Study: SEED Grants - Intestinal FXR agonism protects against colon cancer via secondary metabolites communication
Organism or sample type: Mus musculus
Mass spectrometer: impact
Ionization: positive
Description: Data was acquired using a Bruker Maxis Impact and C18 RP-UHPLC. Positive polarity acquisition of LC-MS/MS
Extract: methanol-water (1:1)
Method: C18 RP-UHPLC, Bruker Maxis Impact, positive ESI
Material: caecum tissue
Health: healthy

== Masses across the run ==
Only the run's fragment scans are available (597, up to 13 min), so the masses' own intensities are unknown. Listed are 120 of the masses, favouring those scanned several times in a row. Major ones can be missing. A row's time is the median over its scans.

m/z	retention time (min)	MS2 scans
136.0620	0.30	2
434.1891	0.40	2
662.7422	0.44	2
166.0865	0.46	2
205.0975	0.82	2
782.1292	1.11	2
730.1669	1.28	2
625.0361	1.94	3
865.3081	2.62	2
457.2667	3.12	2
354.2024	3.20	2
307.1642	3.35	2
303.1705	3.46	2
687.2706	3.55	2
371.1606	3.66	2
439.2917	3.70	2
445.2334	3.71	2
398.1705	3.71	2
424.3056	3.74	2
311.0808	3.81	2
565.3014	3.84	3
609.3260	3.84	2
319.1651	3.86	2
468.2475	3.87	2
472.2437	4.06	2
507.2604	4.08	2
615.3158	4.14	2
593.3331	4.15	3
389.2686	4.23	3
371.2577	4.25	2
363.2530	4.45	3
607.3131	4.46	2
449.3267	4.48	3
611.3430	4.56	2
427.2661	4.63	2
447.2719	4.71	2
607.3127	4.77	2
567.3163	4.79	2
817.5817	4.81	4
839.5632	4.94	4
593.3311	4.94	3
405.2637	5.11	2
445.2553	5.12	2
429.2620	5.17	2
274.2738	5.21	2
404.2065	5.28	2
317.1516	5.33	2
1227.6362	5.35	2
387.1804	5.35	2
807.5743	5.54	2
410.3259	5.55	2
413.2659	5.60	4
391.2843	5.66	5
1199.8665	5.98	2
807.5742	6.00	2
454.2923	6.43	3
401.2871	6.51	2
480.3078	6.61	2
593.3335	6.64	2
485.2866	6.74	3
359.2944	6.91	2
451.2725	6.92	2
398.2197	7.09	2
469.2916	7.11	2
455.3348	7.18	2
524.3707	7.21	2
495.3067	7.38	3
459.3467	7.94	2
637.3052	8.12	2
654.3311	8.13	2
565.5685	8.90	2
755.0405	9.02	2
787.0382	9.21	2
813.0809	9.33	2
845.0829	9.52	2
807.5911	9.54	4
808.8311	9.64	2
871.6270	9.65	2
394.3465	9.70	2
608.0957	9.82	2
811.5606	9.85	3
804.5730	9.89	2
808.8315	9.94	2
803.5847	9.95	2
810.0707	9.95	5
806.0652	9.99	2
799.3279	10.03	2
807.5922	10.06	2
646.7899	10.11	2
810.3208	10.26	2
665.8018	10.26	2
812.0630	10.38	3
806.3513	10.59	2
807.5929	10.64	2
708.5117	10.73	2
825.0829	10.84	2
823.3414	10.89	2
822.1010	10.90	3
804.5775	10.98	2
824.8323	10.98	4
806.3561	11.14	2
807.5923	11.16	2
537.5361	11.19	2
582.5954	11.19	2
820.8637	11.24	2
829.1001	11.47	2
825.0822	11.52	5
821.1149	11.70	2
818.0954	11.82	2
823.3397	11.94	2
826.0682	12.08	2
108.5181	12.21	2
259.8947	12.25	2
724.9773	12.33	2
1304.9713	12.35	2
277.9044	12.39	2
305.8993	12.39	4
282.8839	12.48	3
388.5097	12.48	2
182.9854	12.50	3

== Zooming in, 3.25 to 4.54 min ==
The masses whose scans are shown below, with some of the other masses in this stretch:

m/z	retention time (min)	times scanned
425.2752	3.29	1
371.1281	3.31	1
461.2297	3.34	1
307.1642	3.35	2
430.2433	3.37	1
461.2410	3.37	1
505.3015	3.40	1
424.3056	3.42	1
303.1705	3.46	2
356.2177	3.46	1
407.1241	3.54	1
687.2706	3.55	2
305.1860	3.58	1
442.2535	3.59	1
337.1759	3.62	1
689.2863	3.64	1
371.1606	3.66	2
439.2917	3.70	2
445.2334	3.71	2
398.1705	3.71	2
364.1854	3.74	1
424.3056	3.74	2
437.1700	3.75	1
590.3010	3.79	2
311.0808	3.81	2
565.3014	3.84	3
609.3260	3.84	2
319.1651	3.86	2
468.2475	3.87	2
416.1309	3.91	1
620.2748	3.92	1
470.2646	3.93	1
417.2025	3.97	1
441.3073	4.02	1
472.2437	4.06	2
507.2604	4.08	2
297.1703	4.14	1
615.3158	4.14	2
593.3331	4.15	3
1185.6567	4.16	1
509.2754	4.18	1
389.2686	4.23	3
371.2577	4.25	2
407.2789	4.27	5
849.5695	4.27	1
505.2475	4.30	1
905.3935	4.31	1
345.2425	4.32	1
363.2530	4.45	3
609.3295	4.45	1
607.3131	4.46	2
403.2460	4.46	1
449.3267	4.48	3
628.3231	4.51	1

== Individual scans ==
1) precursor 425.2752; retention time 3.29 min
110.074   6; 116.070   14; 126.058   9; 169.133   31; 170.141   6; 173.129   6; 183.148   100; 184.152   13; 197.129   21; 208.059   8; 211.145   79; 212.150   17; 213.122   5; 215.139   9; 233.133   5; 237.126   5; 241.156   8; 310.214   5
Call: C21H37N4O5+; most likely C21H36N4O5 as [M+H]+. No structure assigned.

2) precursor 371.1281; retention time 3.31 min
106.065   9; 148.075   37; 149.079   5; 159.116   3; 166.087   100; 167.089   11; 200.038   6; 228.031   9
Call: Fragments with one fitting formula: 166.087 C9H12NO2+, 106.065 C7H8N+.

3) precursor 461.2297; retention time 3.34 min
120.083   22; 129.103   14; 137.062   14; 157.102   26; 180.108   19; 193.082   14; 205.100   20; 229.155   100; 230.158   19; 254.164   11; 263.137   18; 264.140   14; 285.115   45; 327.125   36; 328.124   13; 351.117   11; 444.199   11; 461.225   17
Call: Ion formula probably C24H33N2O7+. This scan alone may not settle the call.
Assigned peaks:
- 129.103 C6H13N2O+
- 157.102 C12H13+
- 193.082 C6H13N2O5+
- 229.155 C11H21N2O3+
- 327.125 C22H17NO2+•
- 461.225 C24H33N2O7+ precursor

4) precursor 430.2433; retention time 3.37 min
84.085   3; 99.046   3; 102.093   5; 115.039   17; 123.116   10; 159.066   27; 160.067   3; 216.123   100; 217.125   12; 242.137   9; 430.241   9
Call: Ion formula probably C21H36NO8+. This scan alone may not settle the call.
Assigned peaks:
- 115.039 C5H7O3+
- 159.066 C7H11O4+
- 216.123 C10H18NO4+
- 430.241 C21H36NO8+ precursor

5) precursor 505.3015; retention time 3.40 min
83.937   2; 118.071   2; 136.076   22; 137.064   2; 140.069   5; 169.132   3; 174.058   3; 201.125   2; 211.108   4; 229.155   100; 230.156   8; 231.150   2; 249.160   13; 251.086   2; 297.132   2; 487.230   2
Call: [M+H]+ of C26H40N4O6; a weak lead is CCC(C)C(NC(=O)C1CCCN1C(=O)C(NC(=O)C(N)Cc1ccc(O)cc1)C(C)CC)C(=O)O or something close to it.
Chance of each structure for C26H40N4O6 [M+H]+:
- CCC(C)C(NC(=O)C1CCCN1C(=O)C(NC(=O)C(N)Cc1ccc(O)cc1)C(C)CC)C(=O)O (0.38)
- CCC(C)C(NC(=O)C1CCCN1C(=O)C(CC(C)C)NC(=O)C(N)Cc1ccc(O)cc1)C(=O)O (in silico) (0.03)
- CCC(C)C(NC(=O)C(N)Cc1ccc(O)cc1)C(=O)N1CCCC1C(=O)NC(CC(C)C)C(=O)O (in silico) (0.03)
- not listed (0.56)
Assigned peaks:
- 136.076 C8H10NO+
- 211.108 C10H15N2O3+
- 229.155 C11H21N2O3+
- 249.160 C14H21N2O2+

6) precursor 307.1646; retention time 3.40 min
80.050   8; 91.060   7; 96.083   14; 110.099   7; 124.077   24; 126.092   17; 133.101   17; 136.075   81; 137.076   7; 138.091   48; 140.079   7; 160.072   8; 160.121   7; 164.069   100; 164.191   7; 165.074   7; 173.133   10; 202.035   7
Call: Ion formula probably C16H23N2O4+.
Assigned peaks:
- 80.050 C5H6N+
- 124.077 C7H10NO+
- 126.092 C7H12NO+
- 133.101 C10H13+
- 136.075 C8H10NO+
- 138.091 C8H12NO+
- 173.133 C13H17+

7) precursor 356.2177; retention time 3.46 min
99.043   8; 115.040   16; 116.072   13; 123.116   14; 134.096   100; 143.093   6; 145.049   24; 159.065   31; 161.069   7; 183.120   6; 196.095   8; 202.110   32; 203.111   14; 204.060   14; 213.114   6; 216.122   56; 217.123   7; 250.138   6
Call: Fragments with one fitting formula: 134.096 C9H12N+.

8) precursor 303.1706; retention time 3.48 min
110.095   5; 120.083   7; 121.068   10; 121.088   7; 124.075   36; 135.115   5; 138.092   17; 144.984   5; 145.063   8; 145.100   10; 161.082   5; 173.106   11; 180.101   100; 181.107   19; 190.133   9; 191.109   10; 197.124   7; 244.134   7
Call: C17H23N2O3+; most likely C17H22N2O3 as [M+H]+. No structure assigned. This scan alone may not settle the call.
Assigned peaks:
- 124.075 C7H10NO+
- 138.092 C8H12NO+
- 180.101 C10H14NO2+
- 244.134 C15H18NO2+ (C2H5NO lost)

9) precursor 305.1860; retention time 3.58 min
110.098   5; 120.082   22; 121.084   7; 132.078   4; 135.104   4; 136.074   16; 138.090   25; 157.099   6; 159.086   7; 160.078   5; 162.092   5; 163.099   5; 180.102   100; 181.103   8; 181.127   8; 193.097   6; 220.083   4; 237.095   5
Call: Ion formula probably C17H25N2O3+.
Assigned peaks:
- 162.092 C10H12NO+
- 180.102 C10H14NO2+
- 193.097 C10H13N2O2+

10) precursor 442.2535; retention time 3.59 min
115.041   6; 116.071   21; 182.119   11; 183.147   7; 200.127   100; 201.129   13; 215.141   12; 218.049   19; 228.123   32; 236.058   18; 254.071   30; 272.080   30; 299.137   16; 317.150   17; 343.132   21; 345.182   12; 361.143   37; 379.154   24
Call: Ion formula probably C21H36N3O7+. This scan alone may not settle the call.

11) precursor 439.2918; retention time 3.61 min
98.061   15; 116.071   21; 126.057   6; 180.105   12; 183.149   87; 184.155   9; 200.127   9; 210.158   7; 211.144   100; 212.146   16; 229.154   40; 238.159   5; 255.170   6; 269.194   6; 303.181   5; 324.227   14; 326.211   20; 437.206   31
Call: C22H39N4O5+; most likely C22H38N4O5 as [M+H]+. No structure assigned. Likely class: Polypeptides.
Chance of each structure for C22H38N4O5 [M+H]+:
- CCC(C)C(N)C(=O)N1CCCC1C(=O)NC(CC(C)C)C(=O)N1CCCC1C(=O)O (in silico) (0.07)
- CC(C)CC(N)C(=O)N1CCCC1C(=O)NC(CC(C)C)C(=O)N1CCCC1C(=O)O (in silico) (0.06)
- CCC(C)C(NC(=O)C1CCCN1C(=O)C(N)CC(C)C)C(=O)N1CCCC1C(=O)O (in silico) (0.04)
- not listed (0.83)
Assigned peaks:
- 98.061 C5H8NO+
- 116.071 C5H10NO2+
- 183.149 C10H19N2O+
- 211.144 C11H19N2O2+
- 238.159 C17H20N+
- 255.170 C13H23N2O3+
- 324.227 C17H30N3O3+
- 326.211 C21H28NO2+

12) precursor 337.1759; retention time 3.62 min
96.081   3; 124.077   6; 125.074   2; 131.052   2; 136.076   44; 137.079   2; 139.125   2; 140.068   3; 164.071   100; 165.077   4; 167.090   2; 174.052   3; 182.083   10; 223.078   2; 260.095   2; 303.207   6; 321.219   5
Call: Ranked ion formulas (unconfirmed): C17H25N2O5+, score 0.15. Fragments with one fitting formula: 136.076 C8H10NO+.

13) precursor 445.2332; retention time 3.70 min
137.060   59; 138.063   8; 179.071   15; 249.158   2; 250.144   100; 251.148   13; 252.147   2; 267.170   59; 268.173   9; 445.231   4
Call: [M+H]+ of C24H32N2O6; best candidate, uncertain: JBIR-94, COc1cc(CCC(=O)NCCCCNC(=O)CCc2ccc(O)c(OC)c2)ccc1O. Likely class: Phenols.
Chance of each structure for C24H32N2O6 [M+H]+:
- JBIR-94, COc1cc(CCC(=O)NCCCCNC(=O)CCc2ccc(O)c(OC)c2)ccc1O (0.67)
- not listed (0.33)
Assigned peaks:
- 137.060 C8H9O2+
- 179.071 C10H11O3+
- 250.144 C14H20NO3+
- 267.170 C14H23N2O3+
- 445.231 C24H33N2O6+ precursor

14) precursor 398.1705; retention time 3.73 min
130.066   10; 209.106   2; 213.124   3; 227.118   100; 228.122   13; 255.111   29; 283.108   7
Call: C21H24N3O5+; most likely C21H23N3O5 as [M+H]+. No structure assigned.
Chance of each structure for C21H23N3O5 [M+H]+:
- O=C(Cc1c[nH]c2ccccc12)C(=O)N1CCCC1C(=O)N1CCCC1C(=O)O (in silico) (0.21)
- not listed (0.79)
Assigned peaks:
- 227.118 C14H15N2O+
- 283.108 C16H15N2O3+

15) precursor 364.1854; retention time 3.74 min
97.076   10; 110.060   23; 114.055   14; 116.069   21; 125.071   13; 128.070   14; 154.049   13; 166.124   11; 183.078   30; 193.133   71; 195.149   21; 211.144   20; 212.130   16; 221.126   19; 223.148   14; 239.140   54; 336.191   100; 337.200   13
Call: Losses from the precursor: CO to 336.191. Fragments with one fitting formula: 128.070 C6H10NO2+, 125.071 C6H9N2O+, 114.055 C5H8NO2+, 97.076 C5H9N2+.

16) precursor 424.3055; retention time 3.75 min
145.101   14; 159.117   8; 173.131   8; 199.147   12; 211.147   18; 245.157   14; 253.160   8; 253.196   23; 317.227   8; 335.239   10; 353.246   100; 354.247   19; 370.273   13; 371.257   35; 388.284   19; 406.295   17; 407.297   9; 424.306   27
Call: Ion formula C24H42NO5+; adduct and structure open.

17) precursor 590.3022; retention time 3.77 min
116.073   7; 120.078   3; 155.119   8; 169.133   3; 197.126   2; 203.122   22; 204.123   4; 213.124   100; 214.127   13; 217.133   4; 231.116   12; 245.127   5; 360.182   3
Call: Ion formula C29H44N5O6S+; adduct and structure open. Likely class: Polypeptides.
Assigned peaks:
- 213.124 C10H17N2O3+

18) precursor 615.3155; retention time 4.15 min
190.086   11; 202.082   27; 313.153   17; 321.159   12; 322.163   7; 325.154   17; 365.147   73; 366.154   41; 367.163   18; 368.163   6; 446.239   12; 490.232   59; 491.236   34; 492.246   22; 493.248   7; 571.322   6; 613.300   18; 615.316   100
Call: [M+Na]+ of C33H44N4O6; best candidate, uncertain: Urobilinogen, CCC1=C(C)C(Cc2[nH]c(Cc3[nH]c(CC4NC(=O)C(C)=C4CC)c(C)c3CCC(=O)O)c(CCC(=O)O)c2C)NC1=O. Likely class: Tetrapyrroles and derivatives.
Chance of each structure for C33H44N4O6 [M+Na]+:
- Urobilinogen, CCC1=C(C)C(Cc2[nH]c(Cc3[nH]c(CC4NC(=O)C(C)=C4CC)c(C)c3CCC(=O)O)c(CCC(=O)O)c2C)NC1=O (0.61)
- CCC1=C(C)C(Cc2[nH]c(Cc3[nH]c(CC4NC(=O)C(CC)=C4C)c(C)c3CCC(=O)O)c(CCC(=O)O)c2C)NC1=O (0.05)
- not listed (0.34)
Assigned peaks:
- 190.086 C11H12NO2+
- 202.082 C7H12N3O4+
- 313.153 C16H22N2NaO3+
- 321.159 C20H21N2O2+
- 322.163 C15H25NNaO5+
- 325.154 C19H21N2O3+
- 365.147 C19H22N2NaO4+
- 366.154 C16H22N4O6+•
- 367.163 C19H24N2NaO4+
- 368.163 C23H23NNaO2+
- 446.239 C22H35N2NaO6+•
- 490.232 C26H33N3NaO5+
- 492.246 C26H35N3NaO5+
- 615.316 C33H44N4NaO6+ precursor

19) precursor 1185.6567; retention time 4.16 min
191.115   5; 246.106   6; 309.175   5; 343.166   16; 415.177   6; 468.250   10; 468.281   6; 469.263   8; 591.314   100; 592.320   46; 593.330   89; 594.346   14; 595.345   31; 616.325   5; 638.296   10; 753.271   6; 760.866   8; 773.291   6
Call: Appears at about the same time as scan 18, and the two masses fit one molecule, C33H44N4O6, as [M+Na]+ there and [2M+H]+ here. So this ion is probably C66H89N8O12+.

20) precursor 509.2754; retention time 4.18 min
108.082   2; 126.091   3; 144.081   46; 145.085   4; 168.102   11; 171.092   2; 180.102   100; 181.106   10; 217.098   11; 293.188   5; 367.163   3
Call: Ion formula probably C28H37N4O5+. Another ion of the same compound would help confirm this.
Assigned peaks:
- 144.081 C10H10N+
- 168.102 C9H14NO2+
- 180.102 C10H14NO2+
- 217.098 C12H13N2O2+

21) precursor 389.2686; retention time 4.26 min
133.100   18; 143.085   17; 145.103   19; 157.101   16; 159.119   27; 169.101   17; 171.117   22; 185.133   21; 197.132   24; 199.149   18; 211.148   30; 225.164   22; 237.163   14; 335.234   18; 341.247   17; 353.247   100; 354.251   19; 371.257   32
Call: Ion formula C24H37O4+; adduct and structure open. Likely class: Steroids and steroid derivatives.
Assigned peaks:
- 133.100 C10H13+
- 143.085 C11H11+
- 157.101 C12H13+
- 169.101 C13H13+
- 171.117 C13H15+
- 185.133 C14H17+
- 197.132 C15H17+
- 199.149 C15H19+
- 211.148 C16H19+
- 225.164 C17H21+
- 341.247 C23H33O2+ (CH4O2 lost)
- 353.247 C24H33O2+ (2 H2O lost)
- 371.257 C24H35O3+ (H2O lost)

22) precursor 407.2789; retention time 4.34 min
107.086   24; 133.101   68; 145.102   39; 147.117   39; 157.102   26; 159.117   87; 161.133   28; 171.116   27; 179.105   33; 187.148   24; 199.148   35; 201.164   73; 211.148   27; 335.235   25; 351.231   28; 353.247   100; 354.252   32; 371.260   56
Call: C24H39O5+; most likely C24H38O5 as [M+H]+. No structure assigned. Likely class: Steroids and steroid derivatives.
Assigned peaks:
- 107.086 C8H11+
- 133.101 C10H13+
- 145.102 C11H13+
- 147.117 C11H15+
- 157.102 C12H13+
- 159.117 C12H15+
- 161.133 C12H17+
- 171.116 C13H15+
- 187.148 C14H19+
- 199.148 C15H19+
- 201.164 C15H21+
- 211.148 C16H19+
- 353.247 C24H33O2+ (3 H2O lost)
- 371.260 C24H35O3+ (2 H2O lost)

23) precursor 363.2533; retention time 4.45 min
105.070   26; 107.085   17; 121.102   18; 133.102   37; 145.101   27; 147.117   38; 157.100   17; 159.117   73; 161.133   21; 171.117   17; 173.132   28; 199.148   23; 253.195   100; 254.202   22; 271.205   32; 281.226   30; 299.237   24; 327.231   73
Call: C22H35O4+; most likely C22H34O4 as [M+H]+. No structure assigned. Likely class: Steroids and steroid derivatives.
Chance of each structure:
- Dinorhyocholic acid, CC(C(=O)O)C1CCC2C3C(O)C(O)C4CC(O)CCC4(C)C3CCC12C as [M+H-H2O]+ (0.12)
- CC1C(=O)OC2CC3C4CCC5CC(O)C(O)CC5(C)C4CCC3(C)C21 as [M+H]+ (0.09)
- CC(C(=O)O)C1CCC2C3CCC4CC(O)CCC4(C)C3C(=O)CC12C as [M+H]+ (0.08)
- Dinoravicholic acid, CC(C(=O)O)C1C(O)CC2C3C(O)CC4CC(O)CCC4(C)C3CCC21C as [M+H-H2O]+ (0.07)
- not listed (0.64)
Assigned peaks:
- 105.070 C8H9+
- 107.085 C8H11+
- 121.102 C9H13+
- 133.102 C10H13+
- 145.101 C11H13+
- 147.117 C11H15+
- 159.117 C12H15+
- 161.133 C12H17+
- 171.117 C13H15+
- 173.132 C13H17+
- 199.148 C15H19+
- 253.195 C19H25+
- 271.205 C19H27O+ (C3H8O3 lost)
- 281.226 C21H29+
- 299.237 C21H31O+ (CH2O2 + H2O lost)
- 327.231 C22H31O2+ (2 H2O lost)

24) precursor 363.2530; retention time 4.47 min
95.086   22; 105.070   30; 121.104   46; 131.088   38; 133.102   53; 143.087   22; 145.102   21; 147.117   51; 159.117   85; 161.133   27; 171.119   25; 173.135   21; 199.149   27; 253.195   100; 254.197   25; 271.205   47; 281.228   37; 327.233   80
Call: C22H35O4+; most likely C22H34O4 as [M+H]+. No structure assigned. Likely class: Steroids and steroid derivatives.
Chance of each structure:
- Dinorhyocholic acid, CC(C(=O)O)C1CCC2C3C(O)C(O)C4CC(O)CCC4(C)C3CCC12C as [M+H-H2O]+ (0.12)
- CC1C(=O)OC2CC3C4CCC5CC(O)C(O)CC5(C)C4CCC3(C)C21 as [M+H]+ (0.09)
- CC(C(=O)O)C1CCC2C3CCC4CC(O)CCC4(C)C3C(=O)CC12C as [M+H]+ (0.08)
- Dinoravicholic acid, CC(C(=O)O)C1C(O)CC2C3C(O)CC4CC(O)CCC4(C)C3CCC21C as [M+H-H2O]+ (0.07)
- not listed (0.64)
Assigned peaks:
- 95.086 C7H11+
- 105.070 C8H9+
- 133.102 C10H13+
- 145.102 C11H13+
- 147.117 C11H15+
- 159.117 C12H15+
- 161.133 C12H17+
- 199.149 C15H19+
- 253.195 C19H25+
- 271.205 C19H27O+ (C3H8O3 lost)
- 281.228 C21H29+
- 327.233 C22H31O2+ (2 H2O lost)

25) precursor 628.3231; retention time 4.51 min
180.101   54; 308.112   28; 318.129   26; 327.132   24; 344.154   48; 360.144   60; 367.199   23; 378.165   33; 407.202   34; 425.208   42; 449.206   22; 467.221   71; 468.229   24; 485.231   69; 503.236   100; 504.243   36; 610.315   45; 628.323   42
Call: No annotation.

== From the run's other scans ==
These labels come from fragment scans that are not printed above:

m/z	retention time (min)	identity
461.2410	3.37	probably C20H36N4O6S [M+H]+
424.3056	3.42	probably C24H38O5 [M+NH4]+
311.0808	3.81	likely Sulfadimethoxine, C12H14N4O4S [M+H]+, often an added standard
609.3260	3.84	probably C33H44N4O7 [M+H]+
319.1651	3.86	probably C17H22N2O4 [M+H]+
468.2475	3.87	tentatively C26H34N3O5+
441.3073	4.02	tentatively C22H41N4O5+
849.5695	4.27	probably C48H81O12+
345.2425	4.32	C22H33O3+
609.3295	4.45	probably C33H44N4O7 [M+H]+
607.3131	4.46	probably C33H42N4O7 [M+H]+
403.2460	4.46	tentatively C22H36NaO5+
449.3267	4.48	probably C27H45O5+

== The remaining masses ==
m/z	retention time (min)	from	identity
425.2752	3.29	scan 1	probably C21H36N4O5 [M+H]+
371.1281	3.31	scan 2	unknown
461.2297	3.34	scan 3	tentatively C24H33N2O7+
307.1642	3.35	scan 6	tentatively C16H23N2O4+
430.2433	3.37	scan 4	tentatively C21H36NO8+
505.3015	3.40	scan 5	tentatively CCC(C)C(NC(=O)C1CCCN1C(=O)C(NC(=O)C(N)Cc1ccc(O)cc1)C(C)CC)C(=O)O or an isomer, C26H40N4O6 [M+H]+
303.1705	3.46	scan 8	probably C17H22N2O3 [M+H]+
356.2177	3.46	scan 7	unknown
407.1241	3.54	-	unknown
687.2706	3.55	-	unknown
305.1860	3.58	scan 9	tentatively C17H25N2O3+
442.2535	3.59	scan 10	tentatively C21H36N3O7+
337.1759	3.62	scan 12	unknown
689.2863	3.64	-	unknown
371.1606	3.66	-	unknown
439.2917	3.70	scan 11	probably C22H38N4O5 [M+H]+
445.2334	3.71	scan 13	tentatively JBIR-94, C24H32N2O6 [M+H]+
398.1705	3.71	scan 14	probably C21H23N3O5 [M+H]+
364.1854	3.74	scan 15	unknown
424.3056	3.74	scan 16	probably C24H42NO5+
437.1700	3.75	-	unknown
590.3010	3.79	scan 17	C29H44N5O6S+
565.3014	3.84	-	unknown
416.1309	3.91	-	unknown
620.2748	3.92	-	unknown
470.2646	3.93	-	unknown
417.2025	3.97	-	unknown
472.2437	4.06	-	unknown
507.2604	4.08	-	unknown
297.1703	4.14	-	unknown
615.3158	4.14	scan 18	tentatively Urobilinogen, C33H44N4O6 [M+Na]+
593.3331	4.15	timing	probably [M+H]+ of the molecule that gives 615.3158 (tentatively Urobilinogen)
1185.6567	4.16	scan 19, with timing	probably [2M+H]+ of the molecule that gives 615.3158 (tentatively Urobilinogen)
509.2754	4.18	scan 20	tentatively C28H37N4O5+
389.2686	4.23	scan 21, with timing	probably [M+H-H2O]+ of the molecule that gives 407.2789 (C24H38O5)
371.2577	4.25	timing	probably [M+H-2H2O]+ of the molecule that gives 407.2789 (C24H38O5)
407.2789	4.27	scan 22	probably C24H38O5 [M+H]+
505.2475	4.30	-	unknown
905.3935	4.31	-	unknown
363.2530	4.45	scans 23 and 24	probably C22H34O4 [M+H]+
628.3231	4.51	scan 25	unknown

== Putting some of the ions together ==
- At 4.14 min, 3 masses probably come from one molecule, tentatively Urobilinogen (C33H44N4O6): 615.3158 [M+Na]+, 593.3331 [M+H]+ and 1185.6567 [2M+H]+.
- At 4.27 min, 3 masses probably come from one molecule, C24H38O5: 407.2789 [M+H]+, 389.2686 [M+H-H2O]+ and 371.2577 [M+H-2H2O]+.